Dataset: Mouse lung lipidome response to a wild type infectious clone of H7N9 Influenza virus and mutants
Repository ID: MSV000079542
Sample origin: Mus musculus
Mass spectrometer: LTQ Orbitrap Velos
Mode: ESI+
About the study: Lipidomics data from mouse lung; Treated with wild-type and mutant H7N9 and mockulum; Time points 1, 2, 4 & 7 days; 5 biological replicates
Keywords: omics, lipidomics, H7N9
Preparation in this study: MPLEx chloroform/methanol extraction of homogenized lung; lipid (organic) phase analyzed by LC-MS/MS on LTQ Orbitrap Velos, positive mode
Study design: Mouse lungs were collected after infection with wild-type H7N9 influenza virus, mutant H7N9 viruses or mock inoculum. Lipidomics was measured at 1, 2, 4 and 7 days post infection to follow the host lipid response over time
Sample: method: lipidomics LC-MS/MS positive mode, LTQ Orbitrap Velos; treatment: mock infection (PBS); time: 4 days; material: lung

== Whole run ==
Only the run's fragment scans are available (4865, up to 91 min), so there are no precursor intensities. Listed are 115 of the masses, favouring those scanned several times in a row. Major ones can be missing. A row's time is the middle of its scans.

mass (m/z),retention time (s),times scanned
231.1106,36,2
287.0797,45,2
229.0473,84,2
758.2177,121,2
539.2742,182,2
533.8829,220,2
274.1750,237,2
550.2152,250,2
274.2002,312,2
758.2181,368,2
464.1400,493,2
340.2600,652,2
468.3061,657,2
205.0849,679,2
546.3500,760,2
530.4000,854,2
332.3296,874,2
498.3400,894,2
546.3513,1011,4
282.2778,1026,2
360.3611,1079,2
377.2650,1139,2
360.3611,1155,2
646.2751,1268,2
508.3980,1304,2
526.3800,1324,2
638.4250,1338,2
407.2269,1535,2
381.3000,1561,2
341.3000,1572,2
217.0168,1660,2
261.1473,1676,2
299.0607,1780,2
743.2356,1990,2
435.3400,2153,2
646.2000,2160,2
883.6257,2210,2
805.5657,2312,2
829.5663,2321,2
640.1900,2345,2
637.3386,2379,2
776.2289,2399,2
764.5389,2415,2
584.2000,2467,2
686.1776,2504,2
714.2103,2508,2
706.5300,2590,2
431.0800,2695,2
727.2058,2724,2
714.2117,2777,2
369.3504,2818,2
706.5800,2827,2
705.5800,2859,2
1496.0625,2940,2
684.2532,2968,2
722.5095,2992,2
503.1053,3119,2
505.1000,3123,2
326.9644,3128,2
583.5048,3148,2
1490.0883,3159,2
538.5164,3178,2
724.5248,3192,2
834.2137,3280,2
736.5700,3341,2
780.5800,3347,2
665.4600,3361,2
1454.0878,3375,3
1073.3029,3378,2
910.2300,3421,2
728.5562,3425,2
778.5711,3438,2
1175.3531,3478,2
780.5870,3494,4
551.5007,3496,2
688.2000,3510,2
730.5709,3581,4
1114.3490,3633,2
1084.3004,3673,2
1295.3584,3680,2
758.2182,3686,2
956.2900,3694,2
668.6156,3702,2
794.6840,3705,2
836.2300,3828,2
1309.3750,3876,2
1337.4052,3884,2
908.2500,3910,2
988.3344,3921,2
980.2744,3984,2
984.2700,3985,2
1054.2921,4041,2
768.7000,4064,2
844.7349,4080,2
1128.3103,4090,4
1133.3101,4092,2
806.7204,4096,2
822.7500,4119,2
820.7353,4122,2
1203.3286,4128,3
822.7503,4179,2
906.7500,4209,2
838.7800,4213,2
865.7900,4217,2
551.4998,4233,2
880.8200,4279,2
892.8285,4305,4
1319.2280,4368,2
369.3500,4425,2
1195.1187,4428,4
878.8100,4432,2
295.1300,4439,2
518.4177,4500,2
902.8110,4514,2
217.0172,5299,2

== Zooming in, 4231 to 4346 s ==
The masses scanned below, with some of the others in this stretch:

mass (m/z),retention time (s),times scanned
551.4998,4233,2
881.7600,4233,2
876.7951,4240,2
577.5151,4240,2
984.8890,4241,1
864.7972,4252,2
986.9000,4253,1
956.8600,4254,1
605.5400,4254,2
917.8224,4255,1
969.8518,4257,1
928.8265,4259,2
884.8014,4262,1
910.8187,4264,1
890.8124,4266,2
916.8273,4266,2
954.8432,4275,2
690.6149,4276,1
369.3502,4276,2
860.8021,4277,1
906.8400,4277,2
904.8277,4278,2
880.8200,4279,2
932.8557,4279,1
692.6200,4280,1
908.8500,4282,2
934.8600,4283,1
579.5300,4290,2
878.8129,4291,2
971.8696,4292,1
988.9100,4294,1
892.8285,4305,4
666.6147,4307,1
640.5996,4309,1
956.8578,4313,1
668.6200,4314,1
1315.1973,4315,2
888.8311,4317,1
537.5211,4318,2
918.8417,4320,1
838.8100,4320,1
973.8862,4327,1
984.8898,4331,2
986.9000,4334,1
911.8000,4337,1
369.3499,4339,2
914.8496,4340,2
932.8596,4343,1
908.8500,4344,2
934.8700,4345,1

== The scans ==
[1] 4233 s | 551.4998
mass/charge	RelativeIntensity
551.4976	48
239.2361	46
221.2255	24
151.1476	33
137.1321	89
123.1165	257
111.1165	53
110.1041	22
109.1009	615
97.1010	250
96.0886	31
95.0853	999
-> Ion formula C35H67O4+; adduct and structure open. Class: Glycerolipids.
Peaks:
- m/z 551.4976 C35H67O4+ (precursor)
- m/z 239.2361 C16H31O+
- m/z 137.1321 C10H17+
- m/z 123.1165 C9H15+
- m/z 111.1165 C8H15+
- m/z 109.1009 C8H13+
- m/z 97.1010 C7H13+
- m/z 95.0853 C7H11+

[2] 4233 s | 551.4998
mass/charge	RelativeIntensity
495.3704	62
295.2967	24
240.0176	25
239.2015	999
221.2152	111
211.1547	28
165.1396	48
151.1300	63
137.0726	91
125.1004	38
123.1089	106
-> Ion formula C35H67O4+; adduct and structure open. A better scan would help confirm this.

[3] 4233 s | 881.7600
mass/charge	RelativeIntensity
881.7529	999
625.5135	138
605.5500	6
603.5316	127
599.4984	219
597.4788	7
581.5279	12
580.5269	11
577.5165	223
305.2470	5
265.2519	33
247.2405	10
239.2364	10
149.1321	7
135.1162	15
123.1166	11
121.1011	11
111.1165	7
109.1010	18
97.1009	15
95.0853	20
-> Fragments with one fitting formula: 135.1162 C10H15+, 109.1010 C8H13+, 97.1009 C7H13+, 95.0853 C7H11+.

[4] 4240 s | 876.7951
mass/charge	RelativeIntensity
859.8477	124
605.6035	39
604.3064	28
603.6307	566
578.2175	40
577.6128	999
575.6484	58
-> Ion formula C55H106NO6+; adduct and structure open. Class: Glycerolipids. A better scan would help confirm this.
Peaks:
- m/z 575.6484 C41H83+

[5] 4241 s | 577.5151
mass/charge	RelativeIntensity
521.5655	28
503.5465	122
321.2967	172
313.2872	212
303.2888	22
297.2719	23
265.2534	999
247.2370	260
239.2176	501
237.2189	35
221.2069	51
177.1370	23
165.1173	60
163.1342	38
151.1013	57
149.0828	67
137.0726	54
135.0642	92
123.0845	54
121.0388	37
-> Best ion formula, uncertain: C37H69O4+.

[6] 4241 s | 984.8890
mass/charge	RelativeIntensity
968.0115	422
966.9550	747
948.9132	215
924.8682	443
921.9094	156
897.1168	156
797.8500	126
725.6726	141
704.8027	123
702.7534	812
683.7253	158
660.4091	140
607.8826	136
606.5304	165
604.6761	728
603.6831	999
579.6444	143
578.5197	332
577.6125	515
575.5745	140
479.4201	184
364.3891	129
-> Ion formula C63H118NO6+; adduct and structure open.

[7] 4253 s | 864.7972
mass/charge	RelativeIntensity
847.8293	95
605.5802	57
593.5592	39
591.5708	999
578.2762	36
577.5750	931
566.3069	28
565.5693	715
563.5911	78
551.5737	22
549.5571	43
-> Best ion formula, uncertain: C54H106NO6+.
Peaks:
- m/z 591.5708 C39H75O3+
- m/z 549.5571 C37H73O2+

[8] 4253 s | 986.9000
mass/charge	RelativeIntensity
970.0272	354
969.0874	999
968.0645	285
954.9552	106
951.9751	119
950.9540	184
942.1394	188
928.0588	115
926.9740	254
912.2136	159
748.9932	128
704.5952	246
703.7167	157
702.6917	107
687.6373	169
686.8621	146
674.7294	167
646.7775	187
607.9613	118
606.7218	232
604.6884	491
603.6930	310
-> Best ion formula, uncertain: C63H118NO6+. What was isolated is the M+2 isotope of that ion.

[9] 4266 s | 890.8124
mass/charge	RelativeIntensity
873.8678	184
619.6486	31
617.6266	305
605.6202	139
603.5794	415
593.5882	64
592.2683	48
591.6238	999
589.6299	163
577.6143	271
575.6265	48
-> Ion formula C56H108NO6+; adduct and structure open. A better scan would help confirm this.

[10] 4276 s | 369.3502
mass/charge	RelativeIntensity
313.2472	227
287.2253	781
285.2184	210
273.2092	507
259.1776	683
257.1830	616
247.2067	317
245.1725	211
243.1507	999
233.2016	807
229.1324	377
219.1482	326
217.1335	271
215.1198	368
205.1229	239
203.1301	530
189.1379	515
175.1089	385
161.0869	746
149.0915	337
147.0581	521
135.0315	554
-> Ion formula C27H45+; adduct and structure open. A better scan would help confirm this. Much of the strong signal is not assigned to this ion.

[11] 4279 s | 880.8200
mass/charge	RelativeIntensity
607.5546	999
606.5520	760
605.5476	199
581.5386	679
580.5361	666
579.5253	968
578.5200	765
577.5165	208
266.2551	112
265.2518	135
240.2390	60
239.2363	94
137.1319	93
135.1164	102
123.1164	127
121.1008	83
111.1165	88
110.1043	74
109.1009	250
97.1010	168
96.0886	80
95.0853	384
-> Ion formula C55H108NO6+; adduct and structure open. What was isolated is the M+2 isotope of that ion.

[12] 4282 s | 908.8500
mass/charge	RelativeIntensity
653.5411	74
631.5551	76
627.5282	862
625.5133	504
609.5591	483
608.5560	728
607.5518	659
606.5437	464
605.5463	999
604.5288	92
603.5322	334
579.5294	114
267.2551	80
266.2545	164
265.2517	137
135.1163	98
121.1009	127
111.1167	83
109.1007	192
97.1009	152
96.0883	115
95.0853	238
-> Fragments with one fitting formula: 135.1163 C10H15+, 121.1009 C9H13+, 111.1167 C8H15+, 109.1007 C8H13+, 97.1009 C7H13+, 95.0853 C7H11+.

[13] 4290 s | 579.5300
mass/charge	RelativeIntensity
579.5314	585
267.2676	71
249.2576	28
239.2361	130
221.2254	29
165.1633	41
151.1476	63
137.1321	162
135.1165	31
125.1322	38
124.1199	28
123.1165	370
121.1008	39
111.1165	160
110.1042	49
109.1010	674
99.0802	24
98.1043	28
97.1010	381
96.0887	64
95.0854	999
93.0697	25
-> Best ion formula, uncertain: C37H71O4+.
Peaks:
- m/z 579.5314 C37H71O4+ (precursor)
- m/z 267.2676 C18H35O+
- m/z 239.2361 C16H31O+
- m/z 165.1633 C12H21+
- m/z 151.1476 C11H19+
- m/z 137.1321 C10H17+
- m/z 123.1165 C9H15+
- m/z 111.1165 C8H15+
- m/z 109.1010 C8H13+
- m/z 97.1010 C7H13+
- m/z 95.0854 C7H11+

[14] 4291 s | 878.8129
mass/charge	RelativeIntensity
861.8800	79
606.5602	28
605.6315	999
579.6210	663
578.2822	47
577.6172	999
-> Best ion formula, uncertain: C55H108NO6+. A better scan would help confirm this.

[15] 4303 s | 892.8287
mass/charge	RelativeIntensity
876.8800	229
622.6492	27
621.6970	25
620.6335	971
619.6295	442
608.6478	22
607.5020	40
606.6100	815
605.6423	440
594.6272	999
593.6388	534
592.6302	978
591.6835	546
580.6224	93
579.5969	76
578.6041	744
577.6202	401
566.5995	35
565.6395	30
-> Best ion formula, uncertain: C56H110NO6+.

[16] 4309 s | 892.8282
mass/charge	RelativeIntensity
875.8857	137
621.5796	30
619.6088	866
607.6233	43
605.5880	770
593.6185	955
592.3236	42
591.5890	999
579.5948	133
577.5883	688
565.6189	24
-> Best ion formula, uncertain: C56H110NO6+.

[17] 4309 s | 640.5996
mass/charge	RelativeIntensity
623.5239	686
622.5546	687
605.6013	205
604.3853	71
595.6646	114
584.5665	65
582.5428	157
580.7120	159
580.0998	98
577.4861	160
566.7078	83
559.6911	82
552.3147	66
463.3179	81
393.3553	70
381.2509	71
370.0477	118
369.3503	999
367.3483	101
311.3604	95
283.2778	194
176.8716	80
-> Lipid: CE 16:1 (C43H74O2, [M+NH4]+).
Peaks:
- m/z 369.3503 C27H45+

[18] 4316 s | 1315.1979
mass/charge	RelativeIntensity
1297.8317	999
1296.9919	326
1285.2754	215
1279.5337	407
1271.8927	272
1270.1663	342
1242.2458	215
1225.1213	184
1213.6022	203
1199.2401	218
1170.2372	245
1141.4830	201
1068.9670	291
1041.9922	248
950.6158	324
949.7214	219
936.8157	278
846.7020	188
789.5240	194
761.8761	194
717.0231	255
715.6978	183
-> Best ion formula, uncertain: C90H156NO4+. Another ion of the same compound would help confirm this.

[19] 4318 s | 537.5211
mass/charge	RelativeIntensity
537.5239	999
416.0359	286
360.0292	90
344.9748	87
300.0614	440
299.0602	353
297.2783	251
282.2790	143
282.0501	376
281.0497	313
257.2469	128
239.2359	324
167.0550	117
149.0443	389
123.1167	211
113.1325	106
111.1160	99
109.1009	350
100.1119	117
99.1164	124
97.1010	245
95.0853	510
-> Fragments with one fitting formula: 123.1167 C9H15+, 113.1325 C8H17+, 111.1160 C8H15+, 109.1009 C8H13+, 100.1119 C6H14N+, 99.1164 C7H15+, 97.1010 C7H13+, 95.0853 C7H11+.

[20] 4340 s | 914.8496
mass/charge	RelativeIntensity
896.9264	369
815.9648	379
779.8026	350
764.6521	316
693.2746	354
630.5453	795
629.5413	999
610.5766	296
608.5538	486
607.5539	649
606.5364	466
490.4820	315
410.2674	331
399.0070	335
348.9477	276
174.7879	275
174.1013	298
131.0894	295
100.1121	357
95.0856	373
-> Best ion formula, uncertain: C59H112NO5+. A better scan would help confirm this.

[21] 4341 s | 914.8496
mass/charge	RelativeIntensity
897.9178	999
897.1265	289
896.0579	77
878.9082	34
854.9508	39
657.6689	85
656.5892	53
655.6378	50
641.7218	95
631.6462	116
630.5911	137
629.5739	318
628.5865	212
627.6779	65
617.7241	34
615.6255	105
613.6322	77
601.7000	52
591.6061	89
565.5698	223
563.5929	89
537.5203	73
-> Best ion formula, uncertain: C59H112NO5+. A better scan would help confirm this.

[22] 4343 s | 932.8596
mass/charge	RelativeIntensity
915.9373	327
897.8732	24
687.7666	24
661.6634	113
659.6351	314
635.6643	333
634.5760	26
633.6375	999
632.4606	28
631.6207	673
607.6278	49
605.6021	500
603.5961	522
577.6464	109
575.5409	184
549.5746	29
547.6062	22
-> Best ion formula, uncertain: C59H114NO6+.

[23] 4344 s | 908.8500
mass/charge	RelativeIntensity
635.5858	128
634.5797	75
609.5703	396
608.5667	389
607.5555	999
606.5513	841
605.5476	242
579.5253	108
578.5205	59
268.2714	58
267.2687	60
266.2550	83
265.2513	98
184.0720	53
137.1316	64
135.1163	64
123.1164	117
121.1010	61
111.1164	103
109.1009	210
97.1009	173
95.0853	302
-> Best ion formula, uncertain: C57H112NO6+. What was isolated is the M+2 isotope of that ion.

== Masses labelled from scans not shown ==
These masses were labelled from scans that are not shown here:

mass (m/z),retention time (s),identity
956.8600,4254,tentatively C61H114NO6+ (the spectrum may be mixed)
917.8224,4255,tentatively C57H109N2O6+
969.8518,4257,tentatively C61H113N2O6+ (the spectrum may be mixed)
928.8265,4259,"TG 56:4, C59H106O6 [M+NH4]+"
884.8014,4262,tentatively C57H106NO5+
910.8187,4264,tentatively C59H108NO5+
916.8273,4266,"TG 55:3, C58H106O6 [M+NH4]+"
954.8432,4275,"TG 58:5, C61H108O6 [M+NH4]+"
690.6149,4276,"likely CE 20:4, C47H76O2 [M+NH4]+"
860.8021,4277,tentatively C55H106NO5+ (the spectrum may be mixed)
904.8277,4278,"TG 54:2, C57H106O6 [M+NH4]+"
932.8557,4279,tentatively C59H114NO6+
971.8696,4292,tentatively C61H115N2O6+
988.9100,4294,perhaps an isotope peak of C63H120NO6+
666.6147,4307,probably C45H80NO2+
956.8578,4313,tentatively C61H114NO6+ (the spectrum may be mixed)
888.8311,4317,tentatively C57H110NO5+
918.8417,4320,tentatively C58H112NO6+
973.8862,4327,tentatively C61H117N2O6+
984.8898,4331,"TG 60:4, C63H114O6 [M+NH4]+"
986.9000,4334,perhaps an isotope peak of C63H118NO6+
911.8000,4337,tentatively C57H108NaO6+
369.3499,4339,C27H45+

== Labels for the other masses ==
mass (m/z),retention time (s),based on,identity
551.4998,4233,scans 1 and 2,C35H67O4+
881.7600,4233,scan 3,unknown
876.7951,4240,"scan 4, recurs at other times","probably C55H106NO6+ (perhaps background, or a peak's tail)"
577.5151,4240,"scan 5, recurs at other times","tentatively C37H69O4+ (perhaps background, or a peak's tail)"
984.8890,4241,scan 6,probably C63H118NO6+
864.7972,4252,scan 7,tentatively C54H106NO6+
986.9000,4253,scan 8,perhaps an isotope peak of C63H118NO6+
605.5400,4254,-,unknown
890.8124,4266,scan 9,probably C56H108NO6+
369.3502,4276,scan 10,probably C27H45+ (the spectrum may be mixed)
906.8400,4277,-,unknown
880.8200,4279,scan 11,perhaps an isotope peak of C55H108NO6+
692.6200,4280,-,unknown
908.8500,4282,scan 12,unknown
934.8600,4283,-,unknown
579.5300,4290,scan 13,tentatively C37H71O4+
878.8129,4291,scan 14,tentatively C55H108NO6+
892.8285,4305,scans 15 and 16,tentatively C56H110NO6+
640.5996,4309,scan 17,"CE 16:1, C43H74O2 [M+NH4]+"
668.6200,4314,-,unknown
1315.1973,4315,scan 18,tentatively C90H156NO4+
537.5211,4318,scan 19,unknown
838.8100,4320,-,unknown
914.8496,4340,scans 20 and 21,tentatively C59H112NO5+
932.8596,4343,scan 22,tentatively C59H114NO6+
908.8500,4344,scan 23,perhaps an isotope peak of C57H112NO6+
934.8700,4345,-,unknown